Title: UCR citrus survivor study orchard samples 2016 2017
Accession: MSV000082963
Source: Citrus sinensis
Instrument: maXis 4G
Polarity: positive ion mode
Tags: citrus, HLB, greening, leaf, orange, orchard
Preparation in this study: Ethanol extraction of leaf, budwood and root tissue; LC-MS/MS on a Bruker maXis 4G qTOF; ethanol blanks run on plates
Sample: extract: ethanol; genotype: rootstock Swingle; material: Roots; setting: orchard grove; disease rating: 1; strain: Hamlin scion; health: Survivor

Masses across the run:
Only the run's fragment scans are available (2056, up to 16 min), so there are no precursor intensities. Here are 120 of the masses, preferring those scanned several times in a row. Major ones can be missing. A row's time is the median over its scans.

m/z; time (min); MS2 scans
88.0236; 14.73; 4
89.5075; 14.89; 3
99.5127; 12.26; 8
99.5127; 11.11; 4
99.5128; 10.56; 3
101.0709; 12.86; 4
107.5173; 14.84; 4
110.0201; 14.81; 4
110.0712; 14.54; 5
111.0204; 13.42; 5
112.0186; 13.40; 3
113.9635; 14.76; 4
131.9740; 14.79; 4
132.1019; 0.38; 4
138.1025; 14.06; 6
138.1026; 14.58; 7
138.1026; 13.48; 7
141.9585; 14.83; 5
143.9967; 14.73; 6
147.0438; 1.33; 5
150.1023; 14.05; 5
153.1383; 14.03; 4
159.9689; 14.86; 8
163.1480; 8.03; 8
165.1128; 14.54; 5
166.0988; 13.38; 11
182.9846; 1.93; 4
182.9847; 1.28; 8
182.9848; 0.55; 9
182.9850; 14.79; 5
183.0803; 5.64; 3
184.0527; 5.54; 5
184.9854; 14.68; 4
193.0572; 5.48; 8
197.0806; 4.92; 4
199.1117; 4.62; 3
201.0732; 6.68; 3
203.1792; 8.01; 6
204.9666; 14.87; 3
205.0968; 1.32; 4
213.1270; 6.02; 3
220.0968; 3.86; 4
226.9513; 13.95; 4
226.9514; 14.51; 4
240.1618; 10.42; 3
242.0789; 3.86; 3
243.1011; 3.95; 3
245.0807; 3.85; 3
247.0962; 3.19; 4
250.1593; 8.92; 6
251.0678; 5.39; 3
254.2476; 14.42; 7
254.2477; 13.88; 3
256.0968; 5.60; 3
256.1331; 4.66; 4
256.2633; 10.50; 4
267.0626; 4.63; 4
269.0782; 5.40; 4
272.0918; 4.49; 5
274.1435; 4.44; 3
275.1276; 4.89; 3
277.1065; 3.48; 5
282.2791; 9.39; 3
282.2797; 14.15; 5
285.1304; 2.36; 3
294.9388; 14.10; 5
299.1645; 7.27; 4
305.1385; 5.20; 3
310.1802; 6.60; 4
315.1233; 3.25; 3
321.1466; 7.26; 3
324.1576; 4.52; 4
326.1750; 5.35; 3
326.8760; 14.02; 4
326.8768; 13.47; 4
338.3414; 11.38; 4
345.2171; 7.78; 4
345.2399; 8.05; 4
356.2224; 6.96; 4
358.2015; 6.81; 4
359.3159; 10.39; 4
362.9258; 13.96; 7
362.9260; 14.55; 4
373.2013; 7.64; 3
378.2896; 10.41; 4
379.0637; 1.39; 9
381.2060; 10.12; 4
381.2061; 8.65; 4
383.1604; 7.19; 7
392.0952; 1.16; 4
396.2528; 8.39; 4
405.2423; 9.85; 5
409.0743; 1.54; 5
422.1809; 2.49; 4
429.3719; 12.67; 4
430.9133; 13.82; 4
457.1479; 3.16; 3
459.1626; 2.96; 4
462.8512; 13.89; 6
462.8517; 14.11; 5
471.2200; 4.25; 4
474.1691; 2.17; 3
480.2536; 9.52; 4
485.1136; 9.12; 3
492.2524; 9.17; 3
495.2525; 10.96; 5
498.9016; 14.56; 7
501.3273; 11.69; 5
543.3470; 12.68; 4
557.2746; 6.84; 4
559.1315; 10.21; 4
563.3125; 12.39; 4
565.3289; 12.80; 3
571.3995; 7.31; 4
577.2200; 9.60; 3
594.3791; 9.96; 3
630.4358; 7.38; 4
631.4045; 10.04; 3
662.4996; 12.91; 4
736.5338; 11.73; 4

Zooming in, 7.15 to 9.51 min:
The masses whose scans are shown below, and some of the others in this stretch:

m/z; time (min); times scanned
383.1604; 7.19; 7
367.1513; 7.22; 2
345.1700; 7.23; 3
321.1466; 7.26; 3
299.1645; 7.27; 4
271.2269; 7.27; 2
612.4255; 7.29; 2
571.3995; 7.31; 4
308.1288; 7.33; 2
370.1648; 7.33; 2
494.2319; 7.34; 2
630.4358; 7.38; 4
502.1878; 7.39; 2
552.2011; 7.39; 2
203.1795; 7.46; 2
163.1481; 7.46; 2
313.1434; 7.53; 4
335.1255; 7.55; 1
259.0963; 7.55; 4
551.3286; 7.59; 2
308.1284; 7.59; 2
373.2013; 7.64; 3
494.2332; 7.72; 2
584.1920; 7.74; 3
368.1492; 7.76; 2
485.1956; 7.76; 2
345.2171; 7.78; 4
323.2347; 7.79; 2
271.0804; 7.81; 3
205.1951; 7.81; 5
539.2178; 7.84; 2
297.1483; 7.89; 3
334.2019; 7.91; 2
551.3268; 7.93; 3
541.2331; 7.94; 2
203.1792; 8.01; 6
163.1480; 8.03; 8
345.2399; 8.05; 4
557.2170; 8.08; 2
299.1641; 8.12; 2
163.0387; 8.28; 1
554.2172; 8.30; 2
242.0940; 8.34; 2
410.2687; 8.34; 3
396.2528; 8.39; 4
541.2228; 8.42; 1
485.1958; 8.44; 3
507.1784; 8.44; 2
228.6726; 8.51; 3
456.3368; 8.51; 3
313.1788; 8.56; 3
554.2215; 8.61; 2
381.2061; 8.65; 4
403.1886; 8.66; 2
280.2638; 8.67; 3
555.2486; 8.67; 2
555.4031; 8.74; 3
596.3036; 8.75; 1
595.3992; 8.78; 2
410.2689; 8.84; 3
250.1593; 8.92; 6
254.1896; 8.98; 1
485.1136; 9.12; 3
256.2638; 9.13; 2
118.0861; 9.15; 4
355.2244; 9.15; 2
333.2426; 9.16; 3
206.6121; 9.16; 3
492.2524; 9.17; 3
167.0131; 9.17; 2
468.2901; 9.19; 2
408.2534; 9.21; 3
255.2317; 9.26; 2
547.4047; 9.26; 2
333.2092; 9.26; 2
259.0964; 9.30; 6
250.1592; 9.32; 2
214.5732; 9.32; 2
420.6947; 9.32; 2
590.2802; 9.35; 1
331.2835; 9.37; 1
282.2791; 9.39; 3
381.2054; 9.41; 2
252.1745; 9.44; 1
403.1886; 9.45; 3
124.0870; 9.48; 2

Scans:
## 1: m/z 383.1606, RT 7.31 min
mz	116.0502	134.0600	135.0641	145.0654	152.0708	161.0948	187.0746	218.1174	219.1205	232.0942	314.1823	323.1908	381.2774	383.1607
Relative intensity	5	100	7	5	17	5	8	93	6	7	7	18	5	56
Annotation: Likely formula C21H22N2O5 ([M+H]+, ion C21H23N2O5+). Estimated probability 0.92.
Peak formulas, by exact mass:
m/z 383.1607 C21H23N2O5+ precursor
m/z 218.1174 C13H16NO2+
m/z 187.0746 C12H11O2+
m/z 161.0948 C11H13O+
m/z 152.0708 C8H10NO2+
m/z 145.0654 C10H9O+
m/z 134.0600 C8H8NO+
m/z 116.0502 C8H6N+

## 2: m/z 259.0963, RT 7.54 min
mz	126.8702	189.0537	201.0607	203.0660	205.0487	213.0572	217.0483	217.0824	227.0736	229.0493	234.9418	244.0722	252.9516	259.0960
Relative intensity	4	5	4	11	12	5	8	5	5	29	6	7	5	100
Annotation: The ion is C15H15O4+. Estimated probability 0.99.
Peak formulas, by exact mass:
m/z 259.0960 C15H15O4+ precursor
m/z 229.0493 C13H9O4+ (C2H6 lost)
m/z 217.0483 C12H9O4+ (C3H6 lost)
m/z 205.0487 C11H9O4+ (C4H6 lost)
m/z 189.0537 C11H9O3+ (C4H6O lost)
Candidates for C15H14O4 [M+H]+, with the chance of each:
5-Methoxyseselin, COc1cc2c(c3oc(=O)ccc13)C=CC(C)(C)O2, p=0.07
4-methoxy-8,8-dimethylpyrano[2,3-f]chromen-2-one, COc1cc(=O)oc2c3c(ccc12)OC(C)(C)C=C3, p=0.04
Xanthoxyletin, COc1c2c(cc3oc(=O)ccc13)OC(C)(C)C=C2, p=0.04
COc1cc2oc(=O)c3c(c2cc1O)C1CCCC31, p=0.03
something else, p=0.82

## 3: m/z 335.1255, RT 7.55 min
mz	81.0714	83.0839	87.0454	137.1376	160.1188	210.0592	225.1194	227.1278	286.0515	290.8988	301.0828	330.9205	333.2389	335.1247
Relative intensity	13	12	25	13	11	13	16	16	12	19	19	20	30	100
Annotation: The ion is C19H20NaO4+. This ion alone may not settle the call. Some main peaks are unassigned, so the spectrum may be mixed.

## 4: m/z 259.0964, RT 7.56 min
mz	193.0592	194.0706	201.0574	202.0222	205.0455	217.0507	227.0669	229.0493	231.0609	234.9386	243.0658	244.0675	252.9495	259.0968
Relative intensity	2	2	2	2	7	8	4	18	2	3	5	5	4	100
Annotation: The ion is C15H15O4+. Estimated probability 1.00.
Peak formulas, by exact mass:
m/z 259.0968 C15H15O4+ precursor
m/z 243.0658 C14H11O4+ (CH4 lost)
m/z 229.0493 C13H9O4+ (C2H6 lost)
m/z 217.0507 C12H9O4+ (C3H6 lost)

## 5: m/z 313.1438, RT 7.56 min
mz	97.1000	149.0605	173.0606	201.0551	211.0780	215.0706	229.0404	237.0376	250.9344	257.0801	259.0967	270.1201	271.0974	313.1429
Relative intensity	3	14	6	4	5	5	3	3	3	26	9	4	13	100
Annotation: Likely formula C19H20O4 ([M+H]+, ion C19H21O4+). Estimated probability 0.78.
Peak formulas, by exact mass:
m/z 313.1429 C19H21O4+ precursor
m/z 271.0974 C16H15O4+ (C3H6 lost)
m/z 259.0967 C15H15O4+ (C4H6 lost)
m/z 257.0801 C15H13O4+ (C4H8 lost)
m/z 215.0706 C13H11O3+ (C6H10O lost)
m/z 201.0551 C12H9O3+
m/z 173.0606 C11H9O2+
m/z 149.0605 C9H9O2+
m/z 97.1000 C7H13+

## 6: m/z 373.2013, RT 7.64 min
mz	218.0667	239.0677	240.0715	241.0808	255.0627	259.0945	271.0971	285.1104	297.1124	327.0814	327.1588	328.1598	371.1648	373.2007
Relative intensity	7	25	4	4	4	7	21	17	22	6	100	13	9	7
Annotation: Likely formula C22H28O5 ([M+H]+, ion C22H29O5+). Estimated probability 0.95. Class: Coumarins and derivatives.
Peak formulas, by exact mass:
m/z 373.2007 C22H29O5+ precursor
m/z 327.1588 C20H23O4+ (C2H6O lost)
m/z 285.1104 C17H17O4+ (C5H12O lost)
m/z 271.0971 C16H15O4+
m/z 259.0945 C15H15O4+

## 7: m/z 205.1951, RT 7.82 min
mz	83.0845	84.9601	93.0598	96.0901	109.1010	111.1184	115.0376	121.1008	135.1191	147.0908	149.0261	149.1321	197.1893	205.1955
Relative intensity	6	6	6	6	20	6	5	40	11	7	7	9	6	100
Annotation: The ion is C15H25+. Estimated probability 1.00.
Peak formulas, by exact mass:
m/z 205.1955 C15H25+ precursor
m/z 149.1321 C11H17+ (C4H8 lost)
m/z 121.1008 C9H13+ (C6H12 lost)
m/z 109.1010 C8H13+ (C7H12 lost)
m/z 83.0845 C6H11+

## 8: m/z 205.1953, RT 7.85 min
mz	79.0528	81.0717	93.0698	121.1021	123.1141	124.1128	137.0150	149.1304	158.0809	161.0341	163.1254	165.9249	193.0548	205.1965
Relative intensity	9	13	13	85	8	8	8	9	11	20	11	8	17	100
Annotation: The ion is C15H25+. Estimated probability 0.99.
Peak formulas, by exact mass:
m/z 205.1965 C15H25+ precursor
m/z 121.1021 C9H13+ (C6H12 lost)
m/z 93.0698 C7H9+
m/z 79.0528 C6H7+

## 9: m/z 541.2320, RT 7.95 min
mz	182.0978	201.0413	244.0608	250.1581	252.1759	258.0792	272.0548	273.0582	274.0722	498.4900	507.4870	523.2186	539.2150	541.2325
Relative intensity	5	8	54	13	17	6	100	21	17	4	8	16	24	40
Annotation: Precursor loses H2O to 523.2186. Formula candidates: C32H33N2O6+ 0.25; C24H37N4O8S+ 0.14.

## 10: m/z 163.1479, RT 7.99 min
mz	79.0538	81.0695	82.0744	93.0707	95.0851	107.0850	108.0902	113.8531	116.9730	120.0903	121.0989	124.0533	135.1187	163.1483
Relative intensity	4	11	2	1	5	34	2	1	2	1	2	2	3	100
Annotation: The ion is C12H19+. Estimated probability 1.00.
Peak formulas, by exact mass:
m/z 163.1483 C12H19+ precursor
m/z 107.0850 C8H11+ (C4H8 lost)
m/z 95.0851 C7H11+ (C5H8 lost)
m/z 81.0695 C6H9+ (C6H10 lost)
m/z 79.0538 C6H7+ (C6H12 lost)

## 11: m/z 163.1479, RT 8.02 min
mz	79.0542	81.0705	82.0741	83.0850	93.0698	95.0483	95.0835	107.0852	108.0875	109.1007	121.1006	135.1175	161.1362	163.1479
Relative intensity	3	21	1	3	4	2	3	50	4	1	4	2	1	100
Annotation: The ion is C12H19+. Estimated probability 1.00.
Peak formulas, by exact mass:
m/z 163.1479 C12H19+ precursor
m/z 121.1006 C9H13+ (C3H6 lost)
m/z 107.0852 C8H11+ (C4H8 lost)
m/z 93.0698 C7H9+ (C5H10 lost)
m/z 83.0850 C6H11+ (C6H8 lost)
m/z 81.0705 C6H9+ (C6H10 lost)
m/z 79.0542 C6H7+ (C6H12 lost)

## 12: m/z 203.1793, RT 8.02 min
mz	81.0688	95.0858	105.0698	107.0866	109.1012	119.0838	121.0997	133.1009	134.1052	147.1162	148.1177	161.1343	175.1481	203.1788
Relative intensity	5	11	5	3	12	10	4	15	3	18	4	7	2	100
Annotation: The ion is C15H23+. Estimated probability 1.00.
Peak formulas, by exact mass:
m/z 203.1788 C15H23+ precursor
m/z 175.1481 C13H19+ (C2H4 lost)
m/z 147.1162 C11H15+ (C4H8 lost)
m/z 133.1009 C10H13+ (C5H10 lost)
m/z 121.0997 C9H13+ (C6H10 lost)
m/z 109.1012 C8H13+ (C7H10 lost)
m/z 107.0866 C8H11+ (C7H12 lost)
m/z 105.0698 C8H9+ (C7H14 lost)
m/z 95.0858 C7H11+
m/z 81.0688 C6H9+

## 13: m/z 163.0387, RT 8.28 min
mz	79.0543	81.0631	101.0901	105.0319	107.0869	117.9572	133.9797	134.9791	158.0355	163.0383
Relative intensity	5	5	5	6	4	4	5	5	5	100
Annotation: Tentative composition C9H7O3+.

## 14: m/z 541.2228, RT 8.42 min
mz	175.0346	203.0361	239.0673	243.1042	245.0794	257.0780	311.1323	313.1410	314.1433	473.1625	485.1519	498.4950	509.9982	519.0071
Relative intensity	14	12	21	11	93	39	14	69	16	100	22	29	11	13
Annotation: Likely formula C33H32O7 ([M+H]+, ion C33H33O7+). This scan alone may not settle the call. Estimated probability 0.91.
Peak formulas, by exact mass:
m/z 473.1625 C28H25O7+ (C5H8 lost)
m/z 313.1410 C19H21O4+
m/z 257.0780 C15H13O4+
m/z 245.0794 C14H13O4+

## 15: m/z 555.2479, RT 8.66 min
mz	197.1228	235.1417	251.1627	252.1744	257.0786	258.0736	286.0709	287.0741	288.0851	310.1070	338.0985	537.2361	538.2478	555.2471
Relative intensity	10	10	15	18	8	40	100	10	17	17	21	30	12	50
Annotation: Precursor loses H2O to 537.2361. Formula candidates: C25H39N4O8S+ 0.13.

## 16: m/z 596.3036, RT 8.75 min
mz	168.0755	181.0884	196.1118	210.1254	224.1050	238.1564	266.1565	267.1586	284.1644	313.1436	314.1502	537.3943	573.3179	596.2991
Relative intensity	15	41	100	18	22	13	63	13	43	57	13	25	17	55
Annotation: Tentative composition C38H38N5O2+. Estimated probability 0.51.
Peak formulas, by exact mass:
m/z 596.2991 C38H38N5O2+ precursor
m/z 313.1436 C20H17N4+
m/z 284.1644 C18H22NO2+
m/z 210.1254 C15H16N+
m/z 196.1118 C14H14N+
m/z 168.0755 C7H10N3O2+

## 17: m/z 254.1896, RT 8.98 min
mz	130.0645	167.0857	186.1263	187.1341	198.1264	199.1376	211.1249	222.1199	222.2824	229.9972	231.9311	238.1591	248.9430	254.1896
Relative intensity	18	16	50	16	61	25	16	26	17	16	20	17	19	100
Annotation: Tentative composition C18H24N+.

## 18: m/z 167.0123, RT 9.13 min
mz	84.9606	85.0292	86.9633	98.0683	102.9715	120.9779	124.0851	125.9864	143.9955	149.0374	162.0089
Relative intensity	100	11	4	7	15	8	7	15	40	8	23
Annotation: Likely inorganic or metal-containing ion. Estimated probability 0.80.

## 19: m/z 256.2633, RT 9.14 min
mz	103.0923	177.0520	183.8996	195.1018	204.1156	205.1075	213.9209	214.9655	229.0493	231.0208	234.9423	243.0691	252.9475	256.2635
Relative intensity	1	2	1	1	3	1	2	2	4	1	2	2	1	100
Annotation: Tentative composition C16H34NO+. This scan alone may not settle the call.

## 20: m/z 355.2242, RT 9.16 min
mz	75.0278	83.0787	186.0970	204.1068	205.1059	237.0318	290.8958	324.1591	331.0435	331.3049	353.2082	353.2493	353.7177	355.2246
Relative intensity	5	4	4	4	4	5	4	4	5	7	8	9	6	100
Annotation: The ion is C21H32NaO3+. This ion alone may not settle the call.

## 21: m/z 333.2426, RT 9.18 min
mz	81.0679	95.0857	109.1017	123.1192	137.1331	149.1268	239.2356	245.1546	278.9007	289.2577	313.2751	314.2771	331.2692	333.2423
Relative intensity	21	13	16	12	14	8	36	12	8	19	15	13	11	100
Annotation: Tentative composition C21H33O3+.

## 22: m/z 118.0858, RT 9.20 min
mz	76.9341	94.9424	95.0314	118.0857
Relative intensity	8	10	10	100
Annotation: Tentative composition C5H12NO2+.

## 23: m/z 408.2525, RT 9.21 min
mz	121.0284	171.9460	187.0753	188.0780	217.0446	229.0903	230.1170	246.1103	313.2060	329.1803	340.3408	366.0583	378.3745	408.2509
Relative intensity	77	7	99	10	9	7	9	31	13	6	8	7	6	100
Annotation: Tentative composition C26H34NO3+. Estimated probability 0.81.
Peak formulas, by exact mass:
m/z 408.2509 C26H34NO3+ precursor
m/z 246.1103 C14H16NO3+
m/z 230.1170 C14H16NO2+
m/z 187.0753 C12H11O2+
m/z 121.0284 C7H5O2+
Candidates for C26H33NO3 [M+H]+, with the chance of each:
CC(C)c1oc2ccccc2c1C(=O)c1ccc(OCCCNCC(C)(C)C)cc1, p=0.05
CCCc1oc2ccccc2c1C(=O)c1ccc(OCCCNCC(C)(C)C)cc1, p=0.04
(4-cyanophenyl) 4-dodecoxybenzoate, CCCCCCCCCCCCOc1ccc(C(=O)Oc2ccc(C#N)cc2)cc1, p=0.03
something else, p=0.88

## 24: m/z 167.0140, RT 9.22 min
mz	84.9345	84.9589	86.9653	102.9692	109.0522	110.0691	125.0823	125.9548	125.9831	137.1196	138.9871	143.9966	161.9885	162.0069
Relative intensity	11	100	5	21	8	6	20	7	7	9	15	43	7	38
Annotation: Probably not a sample metabolite as such: manganese adduct ion, MnC6H10NO+. Estimated probability 0.63.

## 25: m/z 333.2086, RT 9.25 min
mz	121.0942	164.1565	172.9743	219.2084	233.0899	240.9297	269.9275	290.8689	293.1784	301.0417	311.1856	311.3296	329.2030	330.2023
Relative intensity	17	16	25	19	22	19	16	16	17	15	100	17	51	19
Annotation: Not annotated.

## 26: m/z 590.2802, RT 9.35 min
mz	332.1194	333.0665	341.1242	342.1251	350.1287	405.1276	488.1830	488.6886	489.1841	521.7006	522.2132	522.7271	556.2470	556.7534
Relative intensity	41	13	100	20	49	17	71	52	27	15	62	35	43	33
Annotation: Precursor loses C5H8 to 522.2132.

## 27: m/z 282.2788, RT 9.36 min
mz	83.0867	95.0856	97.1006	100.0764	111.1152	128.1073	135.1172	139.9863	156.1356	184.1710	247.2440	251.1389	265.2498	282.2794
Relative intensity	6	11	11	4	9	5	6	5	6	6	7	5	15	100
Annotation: Probably FA 18:1 amide, C18H35NO, as [M+H]+.

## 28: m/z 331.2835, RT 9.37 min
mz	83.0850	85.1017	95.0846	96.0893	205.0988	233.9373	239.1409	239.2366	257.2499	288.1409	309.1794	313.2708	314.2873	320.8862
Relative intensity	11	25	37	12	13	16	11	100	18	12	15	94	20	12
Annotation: A weak lead: MG 16:0, C19H38O4, [M+H]+. Estimated probability 0.58.
Peak formulas, by exact mass:
m/z 313.2708 C19H37O3+ (H2O lost)
m/z 239.2366 C16H31O+ (C3H8O3 lost)
m/z 95.0846 C7H11+
m/z 85.1017 C6H13+
m/z 83.0850 C6H11+

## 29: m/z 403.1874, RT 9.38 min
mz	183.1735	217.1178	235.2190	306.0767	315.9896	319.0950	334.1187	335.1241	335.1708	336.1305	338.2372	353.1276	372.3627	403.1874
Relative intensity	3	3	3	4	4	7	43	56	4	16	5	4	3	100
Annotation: Likely formula C24H28O4 ([M+Na]+, ion C24H28NaO4+). Estimated probability 0.81. Class: Coumarins and derivatives. This ion alone may not settle the call.
Peak formulas, by exact mass:
m/z 403.1874 C24H28NaO4+ precursor
m/z 335.1241 C19H20NaO4+ (C5H8 lost)
m/z 319.0950 C18H16NaO4+ (C6H12 lost)
m/z 217.1178 C12H18NaO2+
m/z 183.1735 C12H23O+

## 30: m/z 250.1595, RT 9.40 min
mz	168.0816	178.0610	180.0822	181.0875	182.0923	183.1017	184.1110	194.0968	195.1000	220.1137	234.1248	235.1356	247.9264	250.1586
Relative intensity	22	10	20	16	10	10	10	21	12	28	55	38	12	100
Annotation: Tentative composition C18H20N+.

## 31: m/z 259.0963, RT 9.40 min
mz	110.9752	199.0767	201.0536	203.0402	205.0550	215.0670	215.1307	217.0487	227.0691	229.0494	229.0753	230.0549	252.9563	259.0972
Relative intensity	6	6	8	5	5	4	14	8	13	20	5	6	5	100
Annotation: The ion is C15H15O4+.

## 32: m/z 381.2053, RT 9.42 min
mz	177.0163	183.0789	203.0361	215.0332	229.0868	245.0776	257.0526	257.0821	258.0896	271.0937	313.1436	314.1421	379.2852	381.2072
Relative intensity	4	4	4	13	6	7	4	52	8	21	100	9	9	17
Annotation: Comes out with scan 29, and together they fit one molecule, C24H28O4, as [M+Na]+ there and [M+H]+ here. That would make the ion C24H29O4+.
Peak formulas, by exact mass:
m/z 381.2072 C24H29O4+ precursor
m/z 313.1436 C19H21O4+ (C5H8 lost)
m/z 271.0937 C16H15O4+
m/z 257.0821 C15H13O4+
m/z 229.0868 C14H13O3+
m/z 215.0332 C12H7O4+
m/z 183.0789 C13H11O+

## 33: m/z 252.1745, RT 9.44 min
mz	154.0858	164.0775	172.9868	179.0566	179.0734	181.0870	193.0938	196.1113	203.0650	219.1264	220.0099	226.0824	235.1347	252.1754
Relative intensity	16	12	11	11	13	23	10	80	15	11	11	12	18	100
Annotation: Likely formula C18H21N ([M+H]+, ion C18H22N+).

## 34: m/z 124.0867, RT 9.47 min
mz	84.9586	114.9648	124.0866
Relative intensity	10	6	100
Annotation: Tentative composition C6H10N3+. This scan alone may not settle the call.

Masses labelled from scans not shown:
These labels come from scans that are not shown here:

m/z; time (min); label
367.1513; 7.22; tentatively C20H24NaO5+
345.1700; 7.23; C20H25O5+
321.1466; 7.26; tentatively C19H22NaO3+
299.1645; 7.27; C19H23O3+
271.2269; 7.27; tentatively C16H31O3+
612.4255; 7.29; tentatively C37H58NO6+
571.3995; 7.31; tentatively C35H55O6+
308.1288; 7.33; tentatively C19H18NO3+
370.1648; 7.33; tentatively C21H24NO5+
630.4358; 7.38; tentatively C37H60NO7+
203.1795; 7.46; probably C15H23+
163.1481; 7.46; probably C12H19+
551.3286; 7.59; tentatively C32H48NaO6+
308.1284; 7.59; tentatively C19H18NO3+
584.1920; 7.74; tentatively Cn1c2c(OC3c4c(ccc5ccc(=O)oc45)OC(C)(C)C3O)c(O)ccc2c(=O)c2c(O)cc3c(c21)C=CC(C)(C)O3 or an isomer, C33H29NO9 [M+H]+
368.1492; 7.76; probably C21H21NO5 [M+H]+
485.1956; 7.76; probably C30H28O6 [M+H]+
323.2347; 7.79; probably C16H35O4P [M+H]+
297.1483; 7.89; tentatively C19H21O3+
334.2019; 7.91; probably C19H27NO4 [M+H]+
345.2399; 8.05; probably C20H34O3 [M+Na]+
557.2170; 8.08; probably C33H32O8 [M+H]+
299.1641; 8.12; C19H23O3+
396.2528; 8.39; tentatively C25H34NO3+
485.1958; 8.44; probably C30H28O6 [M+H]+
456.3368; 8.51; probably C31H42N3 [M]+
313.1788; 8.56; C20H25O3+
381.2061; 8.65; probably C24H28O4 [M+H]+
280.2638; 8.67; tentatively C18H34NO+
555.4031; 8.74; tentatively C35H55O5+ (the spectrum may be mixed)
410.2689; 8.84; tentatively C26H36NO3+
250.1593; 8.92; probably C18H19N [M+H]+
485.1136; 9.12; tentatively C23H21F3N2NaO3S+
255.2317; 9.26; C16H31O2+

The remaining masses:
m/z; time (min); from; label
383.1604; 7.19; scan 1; probably C21H22N2O5 [M+H]+
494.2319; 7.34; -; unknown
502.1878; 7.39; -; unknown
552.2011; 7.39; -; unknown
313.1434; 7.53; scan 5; probably C19H20O4 [M+H]+
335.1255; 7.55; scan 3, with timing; probably [M+Na]+ of the molecule that gives 313.1434 (C19H20O4)
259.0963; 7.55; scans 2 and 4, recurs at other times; C15H15O4+ (perhaps background, or a peak's tail)
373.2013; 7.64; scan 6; probably C22H28O5 [M+H]+
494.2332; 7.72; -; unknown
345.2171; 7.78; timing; probably [M+Na]+ of the molecule that gives 323.2347 (C16H35O4P)
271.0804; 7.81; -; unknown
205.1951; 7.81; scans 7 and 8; C15H25+
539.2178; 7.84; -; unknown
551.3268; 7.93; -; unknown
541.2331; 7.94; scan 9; unknown
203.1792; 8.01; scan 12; C15H23+
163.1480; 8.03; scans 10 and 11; C12H19+
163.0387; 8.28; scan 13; tentatively C9H7O3+
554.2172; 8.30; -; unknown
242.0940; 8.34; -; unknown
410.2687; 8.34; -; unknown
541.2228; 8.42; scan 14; probably C33H32O7 [M+H]+
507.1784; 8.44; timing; probably [M+Na]+ of the molecule that gives 485.1958 (C30H28O6)
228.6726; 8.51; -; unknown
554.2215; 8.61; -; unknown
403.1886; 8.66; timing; probably [M+Na]+ of the molecule that gives 381.2061 (C24H28O4)
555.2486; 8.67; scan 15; unknown
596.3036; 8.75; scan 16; tentatively C38H38N5O2+
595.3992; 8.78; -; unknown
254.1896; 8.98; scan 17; tentatively C18H24N+
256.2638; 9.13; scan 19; tentatively C16H34NO+
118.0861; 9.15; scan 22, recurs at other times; tentatively C5H12NO2+ (perhaps background, or a peak's tail)
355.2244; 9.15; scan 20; probably C21H32NaO3+
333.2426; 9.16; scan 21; tentatively C21H33O3+
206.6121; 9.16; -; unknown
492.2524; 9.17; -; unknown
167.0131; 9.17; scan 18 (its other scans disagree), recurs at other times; probably an inorganic or metal-containing ion (perhaps background, or a peak's tail)
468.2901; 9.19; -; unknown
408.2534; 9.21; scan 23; tentatively C26H34NO3+
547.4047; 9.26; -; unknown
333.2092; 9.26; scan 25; unknown
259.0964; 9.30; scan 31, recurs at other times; probably C15H15O4+ (perhaps background, or a peak's tail)
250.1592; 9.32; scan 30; tentatively C18H20N+
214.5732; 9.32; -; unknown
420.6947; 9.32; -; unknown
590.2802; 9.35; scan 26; unknown
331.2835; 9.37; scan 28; tentatively MG 16:0, C19H38O4 [M+H]+
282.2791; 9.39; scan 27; likely FA 18:1 amide, C18H35NO [M+H]+, usually a lab contaminant
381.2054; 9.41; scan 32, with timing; probably [M+H]+ of the molecule that gives 403.1886 (C24H28O4)
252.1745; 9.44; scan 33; probably C18H21N [M+H]+
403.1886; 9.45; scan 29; probably C24H28O4 [M+Na]+
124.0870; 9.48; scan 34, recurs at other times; tentatively C6H10N3+ (perhaps background, or a peak's tail)

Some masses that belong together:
- At 7.53 min, 2 masses probably come from one molecule, C19H20O4: 313.1434 [M+H]+ and 335.1255 [M+Na]+.
- At 7.79 min, 2 masses probably come from one molecule, C16H35O4P: 323.2347 [M+H]+ and 345.2171 [M+Na]+.
- At 8.44 min, 2 masses probably come from one molecule, C30H28O6: 485.1958 [M+H]+ and 507.1784 [M+Na]+.
- At 8.65 min, 2 masses probably come from one molecule, C24H28O4: 381.2061 [M+H]+ and 403.1886 [M+Na]+.
- At 9.45 min, 2 masses probably come from one molecule, C24H28O4: 403.1886 [M+Na]+ and 381.2054 [M+H]+.